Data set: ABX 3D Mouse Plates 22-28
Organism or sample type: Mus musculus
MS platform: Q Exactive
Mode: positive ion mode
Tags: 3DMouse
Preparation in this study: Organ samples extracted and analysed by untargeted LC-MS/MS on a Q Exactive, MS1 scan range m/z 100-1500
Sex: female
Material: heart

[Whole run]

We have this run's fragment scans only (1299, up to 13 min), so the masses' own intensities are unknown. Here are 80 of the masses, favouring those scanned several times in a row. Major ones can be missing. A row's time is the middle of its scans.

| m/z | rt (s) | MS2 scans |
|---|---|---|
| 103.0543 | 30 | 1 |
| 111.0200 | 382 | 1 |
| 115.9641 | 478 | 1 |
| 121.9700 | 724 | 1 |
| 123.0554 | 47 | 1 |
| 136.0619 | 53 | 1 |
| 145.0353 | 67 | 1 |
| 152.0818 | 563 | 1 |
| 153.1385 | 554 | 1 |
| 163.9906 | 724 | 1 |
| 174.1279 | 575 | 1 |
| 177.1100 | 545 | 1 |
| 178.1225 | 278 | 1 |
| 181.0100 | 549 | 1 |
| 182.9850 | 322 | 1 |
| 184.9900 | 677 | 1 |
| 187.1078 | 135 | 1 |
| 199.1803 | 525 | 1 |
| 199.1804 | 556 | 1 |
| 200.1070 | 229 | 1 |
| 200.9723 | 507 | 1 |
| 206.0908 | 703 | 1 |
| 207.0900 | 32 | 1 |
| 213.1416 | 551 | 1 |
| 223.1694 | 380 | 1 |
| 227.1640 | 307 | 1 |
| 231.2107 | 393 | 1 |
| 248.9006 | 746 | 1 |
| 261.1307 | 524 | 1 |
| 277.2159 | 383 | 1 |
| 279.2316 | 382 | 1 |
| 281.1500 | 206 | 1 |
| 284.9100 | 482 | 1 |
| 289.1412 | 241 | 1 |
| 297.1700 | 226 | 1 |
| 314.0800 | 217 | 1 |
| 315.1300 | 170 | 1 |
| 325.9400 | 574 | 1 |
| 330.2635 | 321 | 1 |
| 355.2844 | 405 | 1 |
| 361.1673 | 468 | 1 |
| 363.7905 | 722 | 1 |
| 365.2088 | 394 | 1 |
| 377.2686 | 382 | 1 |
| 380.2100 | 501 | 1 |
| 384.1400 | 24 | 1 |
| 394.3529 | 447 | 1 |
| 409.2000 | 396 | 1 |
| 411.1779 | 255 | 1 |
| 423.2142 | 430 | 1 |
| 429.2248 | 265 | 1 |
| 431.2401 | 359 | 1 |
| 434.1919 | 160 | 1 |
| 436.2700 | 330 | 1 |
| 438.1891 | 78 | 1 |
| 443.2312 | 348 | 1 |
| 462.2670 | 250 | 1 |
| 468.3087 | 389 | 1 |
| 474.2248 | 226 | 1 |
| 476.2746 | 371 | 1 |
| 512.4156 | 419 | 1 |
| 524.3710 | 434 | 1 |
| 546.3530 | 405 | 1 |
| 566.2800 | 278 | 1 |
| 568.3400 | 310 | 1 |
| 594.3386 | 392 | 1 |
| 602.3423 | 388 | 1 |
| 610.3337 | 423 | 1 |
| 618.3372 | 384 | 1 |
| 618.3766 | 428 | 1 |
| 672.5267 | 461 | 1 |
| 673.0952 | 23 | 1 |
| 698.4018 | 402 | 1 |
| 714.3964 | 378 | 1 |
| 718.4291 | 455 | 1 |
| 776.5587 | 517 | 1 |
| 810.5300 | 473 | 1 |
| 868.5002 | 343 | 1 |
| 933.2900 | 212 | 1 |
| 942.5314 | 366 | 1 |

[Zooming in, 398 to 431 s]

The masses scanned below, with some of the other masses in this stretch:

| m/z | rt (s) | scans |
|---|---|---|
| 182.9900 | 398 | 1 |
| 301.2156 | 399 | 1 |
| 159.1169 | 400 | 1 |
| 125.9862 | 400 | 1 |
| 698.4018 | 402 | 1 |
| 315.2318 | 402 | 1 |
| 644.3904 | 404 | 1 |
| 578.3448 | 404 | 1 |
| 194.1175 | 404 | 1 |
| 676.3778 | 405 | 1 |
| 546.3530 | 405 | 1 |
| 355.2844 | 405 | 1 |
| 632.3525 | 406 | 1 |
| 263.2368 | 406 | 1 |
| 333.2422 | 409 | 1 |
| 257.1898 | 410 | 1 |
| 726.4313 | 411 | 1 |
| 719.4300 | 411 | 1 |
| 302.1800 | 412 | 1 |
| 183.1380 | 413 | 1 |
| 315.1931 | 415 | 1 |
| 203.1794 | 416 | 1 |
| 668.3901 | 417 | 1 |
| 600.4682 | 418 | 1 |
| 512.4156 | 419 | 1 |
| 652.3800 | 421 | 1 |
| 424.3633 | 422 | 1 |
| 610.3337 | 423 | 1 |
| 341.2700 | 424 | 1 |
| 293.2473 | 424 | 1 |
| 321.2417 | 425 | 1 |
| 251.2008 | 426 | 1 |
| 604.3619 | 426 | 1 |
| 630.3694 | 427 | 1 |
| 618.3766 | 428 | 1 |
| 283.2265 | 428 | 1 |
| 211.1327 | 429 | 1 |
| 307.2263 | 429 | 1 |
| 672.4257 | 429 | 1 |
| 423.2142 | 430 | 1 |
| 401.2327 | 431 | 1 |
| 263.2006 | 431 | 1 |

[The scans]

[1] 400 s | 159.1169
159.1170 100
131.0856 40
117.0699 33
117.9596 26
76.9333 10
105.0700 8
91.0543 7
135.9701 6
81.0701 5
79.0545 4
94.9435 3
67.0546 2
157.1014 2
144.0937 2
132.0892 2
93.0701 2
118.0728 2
Composition C12H15+; not identified further.
Annotated peaks:
m/z 159.1170 precursor
m/z 131.0856 C10H11+ loss of C2H4
m/z 117.0699 C9H9+ loss of C3H6
m/z 105.0700 C8H9+ loss of C4H6
m/z 93.0701 C7H9+ loss of C5H6
m/z 91.0543 C7H7+ loss of C5H8
m/z 81.0701 C6H9+ loss of C6H6
m/z 79.0545 C6H7+ loss of C6H8
m/z 67.0546 C5H7+ loss of C7H8

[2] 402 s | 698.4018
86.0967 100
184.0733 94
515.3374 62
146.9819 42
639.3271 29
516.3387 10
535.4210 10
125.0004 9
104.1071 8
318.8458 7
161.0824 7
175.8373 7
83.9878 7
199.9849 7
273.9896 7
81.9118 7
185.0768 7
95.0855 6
Composition C34H62NNaO10P+; not identified further. Likely class: Glycerophospholipids.
Annotated peaks:
m/z 639.3271 C31H53NaO10P+ loss of C3H9N
m/z 515.3374 C31H47O6+
m/z 146.9819 C2H5NaO4P+
m/z 104.1071 C5H14NO+
m/z 95.0855 C7H11+
m/z 86.0967 C5H12N+

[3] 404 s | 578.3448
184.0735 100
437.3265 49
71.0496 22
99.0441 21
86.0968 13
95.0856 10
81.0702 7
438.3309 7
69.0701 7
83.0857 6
Composition C28H53NO9P+; not identified further. Likely class: Glycerophospholipids.
Annotated peaks:
m/z 437.3265 C26H45O5+ loss of C2H8NO4P
m/z 184.0735 C5H15NO4P+
m/z 99.0441 C5H7O2+
m/z 95.0856 C7H11+
m/z 86.0968 C5H12N+
m/z 83.0857 C6H11+
m/z 81.0702 C6H9+
m/z 71.0496 C4H7O+
m/z 69.0701 C5H9+

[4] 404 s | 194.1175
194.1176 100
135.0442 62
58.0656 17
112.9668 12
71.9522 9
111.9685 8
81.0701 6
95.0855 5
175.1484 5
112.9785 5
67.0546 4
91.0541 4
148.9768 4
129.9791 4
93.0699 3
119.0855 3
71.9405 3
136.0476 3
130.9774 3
[M]+ of C11H16NO2; best candidate, uncertain: (4-carboxyphenyl)methyl-trimethylazanium, C[N+](C)(C)Cc1ccc(C(=O)O)cc1.
Annotated peaks:
m/z 194.1176 precursor
m/z 135.0442 C8H7O2+ loss of C3H9N
m/z 119.0855 C9H11+ loss of C2H5NO2
m/z 95.0855 C7H11+ loss of C4H5NO2
m/z 93.0699 C7H9+ loss of C4H7NO2
m/z 91.0541 C7H7+ loss of C4H9NO2
m/z 81.0701 C6H9+ loss of C5H7NO2
m/z 67.0546 C5H7+ loss of C6H9NO2
m/z 58.0656 C3H8N+ loss of C8H8O2
Possible structures for C11H16NO2 [M]+ (probability):
(4-carboxyphenyl)methyl-trimethylazanium, C[N+](C)(C)Cc1ccc(C(=O)O)cc1 (0.50)
none of these (0.50)

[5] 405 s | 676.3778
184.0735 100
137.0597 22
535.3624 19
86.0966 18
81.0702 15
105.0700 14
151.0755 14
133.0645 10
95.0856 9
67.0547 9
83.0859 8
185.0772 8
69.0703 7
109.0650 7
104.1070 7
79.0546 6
Ion formula probably C31H60NNaO11P+. Another ion of the same compound would help confirm this.
Annotated peaks:
m/z 535.3624 C29H52NaO7+ loss of C2H8NO4P
m/z 151.0755 C9H11O2+
m/z 137.0597 C8H9O2+
m/z 133.0645 C9H9O+
m/z 109.0650 C7H9O+
m/z 105.0700 C8H9+
m/z 104.1070 C5H14NO+
m/z 95.0856 C7H11+
m/z 86.0966 C5H12N+
m/z 83.0859 C6H11+
m/z 81.0702 C6H9+
m/z 79.0546 C6H7+
m/z 69.0703 C5H9+
m/z 67.0547 C5H7+

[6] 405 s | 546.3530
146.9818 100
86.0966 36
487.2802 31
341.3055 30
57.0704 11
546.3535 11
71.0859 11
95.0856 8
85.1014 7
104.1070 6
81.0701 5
C26H54NNaO7P+; most likely C26H54NO7P as [M+Na]+. No structure assigned. Likely class: Glycerophospholipids.
Annotated peaks:
m/z 546.3535 precursor
m/z 487.2802 C23H45NaO7P+ loss of C3H9N
m/z 341.3055 C21H41O3+
m/z 146.9818 C2H5NaO4P+
m/z 104.1070 C5H14NO+
m/z 95.0856 C7H11+
m/z 86.0966 C5H12N+
m/z 85.1014 C6H13+
m/z 81.0701 C6H9+
m/z 71.0859 C5H11+
m/z 57.0704 C4H9+

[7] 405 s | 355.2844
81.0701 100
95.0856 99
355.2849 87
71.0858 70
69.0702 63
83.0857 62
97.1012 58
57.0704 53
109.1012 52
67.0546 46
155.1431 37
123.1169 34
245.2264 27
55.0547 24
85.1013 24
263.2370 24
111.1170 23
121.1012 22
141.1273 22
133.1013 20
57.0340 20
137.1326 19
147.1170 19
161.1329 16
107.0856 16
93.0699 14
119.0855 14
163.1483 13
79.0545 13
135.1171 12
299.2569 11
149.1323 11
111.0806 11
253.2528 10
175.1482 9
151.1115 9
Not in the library, but it fragments like MG 18:1 offset by -2.0157 = -H2. That gives C21H38O4 ([M+H]+). Most simply two fewer hydrogens (one more ring or double bond), position undetermined. The scaffold is a hypothesis.
Annotated peaks:
m/z 355.2849 precursor
m/z 263.2370 C18H31O+ loss of C3H8O3
m/z 245.2264 C18H29+
m/z 175.1482 C13H19+
m/z 163.1483 C12H19+ loss of C9H20O4
m/z 161.1329 C12H17+
m/z 151.1115 C10H15O+
m/z 149.1323 C11H17+
m/z 147.1170 C11H15+
m/z 137.1326 C10H17+
m/z 135.1171 C10H15+
m/z 133.1013 C10H13+
m/z 123.1169 C9H15+
m/z 121.1012 C9H13+
m/z 119.0855 C9H11+
m/z 111.1170 C8H15+
m/z 111.0806 C7H11O+
m/z 109.1012 C8H13+
m/z 107.0856 C8H11+
m/z 97.1012 C7H13+
m/z 95.0856 C7H11+
m/z 93.0699 C7H9+
m/z 85.1013 C6H13+
m/z 83.0857 C6H11+
m/z 81.0701 C6H9+
m/z 79.0545 C6H7+
m/z 71.0858 C5H11+
m/z 69.0702 C5H9+
m/z 67.0546 C5H7+
m/z 57.0704 C4H9+
m/z 57.0340 C3H5O+
m/z 55.0547 C4H7+

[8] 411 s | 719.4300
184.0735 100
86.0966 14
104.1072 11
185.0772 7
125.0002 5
Ion formula probably C34H66NNaO11P+. The selected precursor is its M+1 isotope peak.

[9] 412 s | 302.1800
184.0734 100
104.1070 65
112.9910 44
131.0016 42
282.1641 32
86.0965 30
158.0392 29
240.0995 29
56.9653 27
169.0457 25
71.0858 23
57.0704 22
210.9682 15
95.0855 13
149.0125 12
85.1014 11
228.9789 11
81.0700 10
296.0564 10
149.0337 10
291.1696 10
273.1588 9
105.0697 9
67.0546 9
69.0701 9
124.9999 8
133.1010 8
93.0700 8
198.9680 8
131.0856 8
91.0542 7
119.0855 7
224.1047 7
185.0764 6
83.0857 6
Fragments with one fitting formula: 104.1070 C5H14NO+, 95.0855 C7H11+, 93.0700 C7H9+, 91.0542 C7H7+, 86.0965 C5H12N+, 85.1014 C6H13+, 83.0857 C6H11+, 81.0700 C6H9+, 71.0858 C5H11+, 69.0701 C5H9+, 67.0546 C5H7+, 57.0704 C4H9+. Commonly read as 104.1070 (choline), though other structures fit. No confident formula. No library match.

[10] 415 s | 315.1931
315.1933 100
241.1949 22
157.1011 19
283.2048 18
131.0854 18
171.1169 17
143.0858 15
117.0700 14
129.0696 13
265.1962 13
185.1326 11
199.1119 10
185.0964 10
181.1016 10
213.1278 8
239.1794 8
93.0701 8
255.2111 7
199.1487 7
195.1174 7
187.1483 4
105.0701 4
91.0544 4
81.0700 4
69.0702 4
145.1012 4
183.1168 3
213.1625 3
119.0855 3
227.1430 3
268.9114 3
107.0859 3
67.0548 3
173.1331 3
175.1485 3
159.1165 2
Composition C18H28NaO3+; not identified further. Likely class: Fatty Acyls. Another ion of the same compound would help confirm this.
Annotated peaks:
m/z 315.1933 precursor
m/z 241.1949 C18H25+
m/z 239.1794 C18H23+
m/z 227.1430 C16H19O+
m/z 213.1278 C15H17O+
m/z 199.1487 C15H19+
m/z 195.1174 C15H15+
m/z 187.1483 C14H19+ loss of C4H9NaO3
m/z 185.1326 C14H17+
m/z 175.1485 C13H19+ loss of C5H9NaO3
m/z 173.1331 C13H17+ loss of C5H11NaO3
m/z 171.1169 C13H15+
m/z 159.1165 C12H15+ loss of C6H13NaO3
m/z 157.1011 C12H13+
m/z 145.1012 C11H13+ loss of C7H15NaO3
m/z 143.0858 C11H11+
m/z 131.0854 C10H11+ loss of C8H17NaO3
m/z 129.0696 C10H9+
m/z 119.0855 C9H11+ loss of C9H17NaO3
m/z 117.0700 C9H9+ loss of C9H19NaO3
m/z 107.0859 C8H11+
m/z 105.0701 C8H9+
m/z 93.0701 C7H9+
m/z 91.0544 C7H7+
m/z 81.0700 C6H9+
m/z 69.0702 C5H9+
m/z 67.0548 C5H7+

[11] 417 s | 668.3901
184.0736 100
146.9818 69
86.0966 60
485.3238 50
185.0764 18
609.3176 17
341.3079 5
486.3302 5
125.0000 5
Composition C33H60NNaO9P+; not identified further. Likely class: Glycerophospholipids.
Annotated peaks:
m/z 609.3176 C30H51NaO9P+ loss of C3H9N
m/z 486.3302 C24H50NNaO5P+ loss of C9H10O4
m/z 146.9818 C2H5NaO4P+
m/z 86.0966 C5H12N+

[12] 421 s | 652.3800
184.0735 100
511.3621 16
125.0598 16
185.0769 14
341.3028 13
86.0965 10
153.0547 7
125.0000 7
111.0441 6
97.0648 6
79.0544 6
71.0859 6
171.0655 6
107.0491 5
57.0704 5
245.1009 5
Composition C31H59NO11P+; not identified further. Likely class: Glycerophospholipids.
Annotated peaks:
m/z 511.3621 C29H51O7+ loss of C2H8NO4P
m/z 184.0735 C5H15NO4P+
m/z 171.0655 C8H11O4+
m/z 153.0547 C8H9O3+
m/z 125.0598 C7H9O2+
m/z 125.0000 C2H6O4P+
m/z 111.0441 C6H7O2+
m/z 107.0491 C7H7O+
m/z 97.0648 C6H9O+
m/z 86.0965 C5H12N+
m/z 79.0544 C6H7+
m/z 71.0859 C5H11+
m/z 57.0704 C4H9+

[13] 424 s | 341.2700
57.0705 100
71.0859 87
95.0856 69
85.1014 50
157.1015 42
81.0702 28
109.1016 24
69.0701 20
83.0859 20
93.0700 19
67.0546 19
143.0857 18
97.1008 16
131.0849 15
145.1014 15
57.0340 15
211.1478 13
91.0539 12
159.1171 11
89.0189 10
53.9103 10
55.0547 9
Fragments with one fitting formula: 131.0849 C10H11+, 109.1016 C8H13+, 97.1008 C7H13+, 95.0856 C7H11+, 93.0700 C7H9+, 91.0539 C7H7+, 85.1014 C6H13+, 83.0859 C6H11+, 81.0702 C6H9+, 71.0859 C5H11+, 69.0701 C5H9+, 67.0546 C5H7+, 57.0705 C4H9+, 57.0340 C3H5O+, 55.0547 C4H7+. Tentative formulas, best first: C20H37O4+, score 0.50; C21H33N4+, score 0.11. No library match.

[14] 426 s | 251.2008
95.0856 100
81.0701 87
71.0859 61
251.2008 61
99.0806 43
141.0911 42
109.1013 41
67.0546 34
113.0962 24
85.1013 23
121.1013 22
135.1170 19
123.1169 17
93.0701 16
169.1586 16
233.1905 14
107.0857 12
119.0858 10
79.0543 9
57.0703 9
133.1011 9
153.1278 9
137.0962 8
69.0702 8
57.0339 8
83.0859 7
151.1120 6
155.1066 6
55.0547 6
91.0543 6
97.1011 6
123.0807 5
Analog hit: FA 18:2;O | [M+H-H2O]+ | delta -28.0313 | -C2H4. That gives C16H27O2+. The link is tentative.
Annotated peaks:
m/z 251.2008 precursor
m/z 233.1905 C16H25O+ loss of H2O
m/z 153.1278 C10H17O+ loss of C6H10O
m/z 137.0962 C9H13O+ loss of C7H14O
m/z 135.1170 C10H15+ loss of C6H12O2
m/z 133.1011 C10H13+ loss of C6H14O2
m/z 123.1169 C9H15+ loss of C7H12O2
m/z 121.1013 C9H13+ loss of C7H14O2
m/z 119.0858 C9H11+ loss of C7H16O2
m/z 113.0962 C7H13O+ loss of C9H14O
m/z 109.1013 C8H13+ loss of C8H14O2
m/z 107.0857 C8H11+ loss of C8H16O2
m/z 99.0806 C6H11O+ loss of C10H16O
m/z 97.1011 C7H13+ loss of C9H14O2
m/z 95.0856 C7H11+ loss of C9H16O2
m/z 93.0701 C7H9+ loss of C9H18O2
m/z 91.0543 C7H7+ loss of C9H20O2
m/z 85.1013 C6H13+ loss of C10H14O2
m/z 83.0859 C6H11+ loss of C10H16O2
m/z 81.0701 C6H9+ loss of C10H18O2
m/z 79.0543 C6H7+ loss of C10H20O2
m/z 71.0859 C5H11+ loss of C11H16O2
m/z 69.0702 C5H9+ loss of C11H18O2
m/z 67.0546 C5H7+ loss of C11H20O2
m/z 57.0703 C4H9+ loss of C12H18O2
m/z 57.0339 C3H5O+ loss of C13H22O
m/z 55.0547 C4H7+ loss of C12H20O2

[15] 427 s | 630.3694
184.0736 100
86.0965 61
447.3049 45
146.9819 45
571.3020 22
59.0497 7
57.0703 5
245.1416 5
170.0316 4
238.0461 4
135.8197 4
Fragments with one fitting formula: 86.0965 C5H12N+, 59.0497 C3H7O+. No confident formula. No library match.

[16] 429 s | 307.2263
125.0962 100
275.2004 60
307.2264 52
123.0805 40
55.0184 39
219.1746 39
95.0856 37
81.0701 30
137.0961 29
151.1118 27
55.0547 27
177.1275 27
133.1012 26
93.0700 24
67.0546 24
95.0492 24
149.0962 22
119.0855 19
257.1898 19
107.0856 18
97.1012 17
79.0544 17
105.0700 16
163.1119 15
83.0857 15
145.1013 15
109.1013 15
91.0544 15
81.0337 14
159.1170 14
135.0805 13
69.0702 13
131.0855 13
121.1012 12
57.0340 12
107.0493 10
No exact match. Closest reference: FA 18:3;O2 ([M+H-H2O]+ 293.2111), shifted by +14.0157 (+CH2). That gives C19H31O3+. The scaffold is a hypothesis.
Annotated peaks:
m/z 307.2264 precursor
m/z 275.2004 C18H27O2+ loss of CH4O
m/z 177.1275 C12H17O+ loss of C7H14O2
m/z 163.1119 C11H15O+ loss of C8H16O2
m/z 159.1170 C12H15+ loss of C7H16O3
m/z 151.1118 C10H15O+ loss of C9H16O2
m/z 149.0962 C10H13O+ loss of C9H18O2
m/z 145.1013 C11H13+ loss of C8H18O3
m/z 137.0961 C9H13O+ loss of C10H18O2
m/z 135.0805 C9H11O+ loss of C10H20O2
m/z 133.1012 C10H13+ loss of C9H18O3
m/z 131.0855 C10H11+ loss of C9H20O3
m/z 125.0962 C8H13O+ loss of C11H18O2
m/z 123.0805 C8H11O+ loss of C11H20O2
m/z 121.1012 C9H13+ loss of C10H18O3
m/z 119.0855 C9H11+ loss of C10H20O3
m/z 109.1013 C8H13+ loss of C11H18O3
m/z 107.0856 C8H11+
m/z 107.0493 C7H7O+
m/z 105.0700 C8H9+
m/z 97.1012 C7H13+
m/z 95.0856 C7H11+
m/z 95.0492 C6H7O+
m/z 93.0700 C7H9+
m/z 91.0544 C7H7+
m/z 83.0857 C6H11+
m/z 81.0701 C6H9+
m/z 81.0337 C5H5O+
m/z 79.0544 C6H7+
m/z 69.0702 C5H9+
m/z 67.0546 C5H7+
m/z 57.0340 C3H5O+
m/z 55.0547 C4H7+
m/z 55.0184 C3H3O+

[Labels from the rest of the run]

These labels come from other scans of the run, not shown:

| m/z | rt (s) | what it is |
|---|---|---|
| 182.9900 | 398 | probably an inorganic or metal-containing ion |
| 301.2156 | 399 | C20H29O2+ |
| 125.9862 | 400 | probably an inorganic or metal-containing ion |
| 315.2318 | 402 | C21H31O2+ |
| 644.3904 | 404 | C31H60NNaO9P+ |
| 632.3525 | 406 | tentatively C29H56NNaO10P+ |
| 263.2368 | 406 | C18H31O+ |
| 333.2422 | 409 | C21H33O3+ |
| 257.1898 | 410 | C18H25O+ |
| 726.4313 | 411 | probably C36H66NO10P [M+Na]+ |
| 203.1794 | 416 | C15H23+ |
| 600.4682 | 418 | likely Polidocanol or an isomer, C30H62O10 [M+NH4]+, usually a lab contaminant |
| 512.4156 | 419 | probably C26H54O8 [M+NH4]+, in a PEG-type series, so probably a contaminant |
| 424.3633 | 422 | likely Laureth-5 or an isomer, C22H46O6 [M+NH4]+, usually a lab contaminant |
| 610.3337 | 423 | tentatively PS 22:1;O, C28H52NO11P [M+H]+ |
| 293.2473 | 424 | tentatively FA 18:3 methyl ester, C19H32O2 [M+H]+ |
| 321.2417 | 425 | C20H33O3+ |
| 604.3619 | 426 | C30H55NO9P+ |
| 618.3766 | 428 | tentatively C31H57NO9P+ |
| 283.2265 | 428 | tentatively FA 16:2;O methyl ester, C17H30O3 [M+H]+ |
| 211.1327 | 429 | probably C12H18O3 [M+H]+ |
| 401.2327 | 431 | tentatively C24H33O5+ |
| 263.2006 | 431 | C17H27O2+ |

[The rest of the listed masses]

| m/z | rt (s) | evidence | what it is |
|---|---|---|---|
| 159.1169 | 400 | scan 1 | C12H15+ |
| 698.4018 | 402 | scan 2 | C34H62NNaO10P+ |
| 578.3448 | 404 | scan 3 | C28H53NO9P+ |
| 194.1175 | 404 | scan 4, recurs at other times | tentatively (4-carboxyphenyl)methyl-trimethylazanium, C11H16NO2 [M]+, usually a lab contaminant (perhaps background, or a peak's tail) |
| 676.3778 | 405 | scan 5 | tentatively C31H60NNaO11P+ |
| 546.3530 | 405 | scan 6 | probably C26H54NO7P [M+Na]+ |
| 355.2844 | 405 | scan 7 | probably C21H38O4 [M+H]+ |
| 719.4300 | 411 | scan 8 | perhaps an isotope peak of C34H66NNaO11P+ |
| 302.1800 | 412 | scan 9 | unlabelled |
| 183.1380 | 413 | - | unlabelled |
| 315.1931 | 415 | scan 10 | probably C18H28NaO3+ |
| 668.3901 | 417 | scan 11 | C33H60NNaO9P+ |
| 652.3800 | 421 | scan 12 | C31H59NO11P+ |
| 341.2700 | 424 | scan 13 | unlabelled |
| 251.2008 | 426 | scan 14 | C16H27O2+ |
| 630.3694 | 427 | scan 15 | unlabelled |
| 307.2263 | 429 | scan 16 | C19H31O3+ |
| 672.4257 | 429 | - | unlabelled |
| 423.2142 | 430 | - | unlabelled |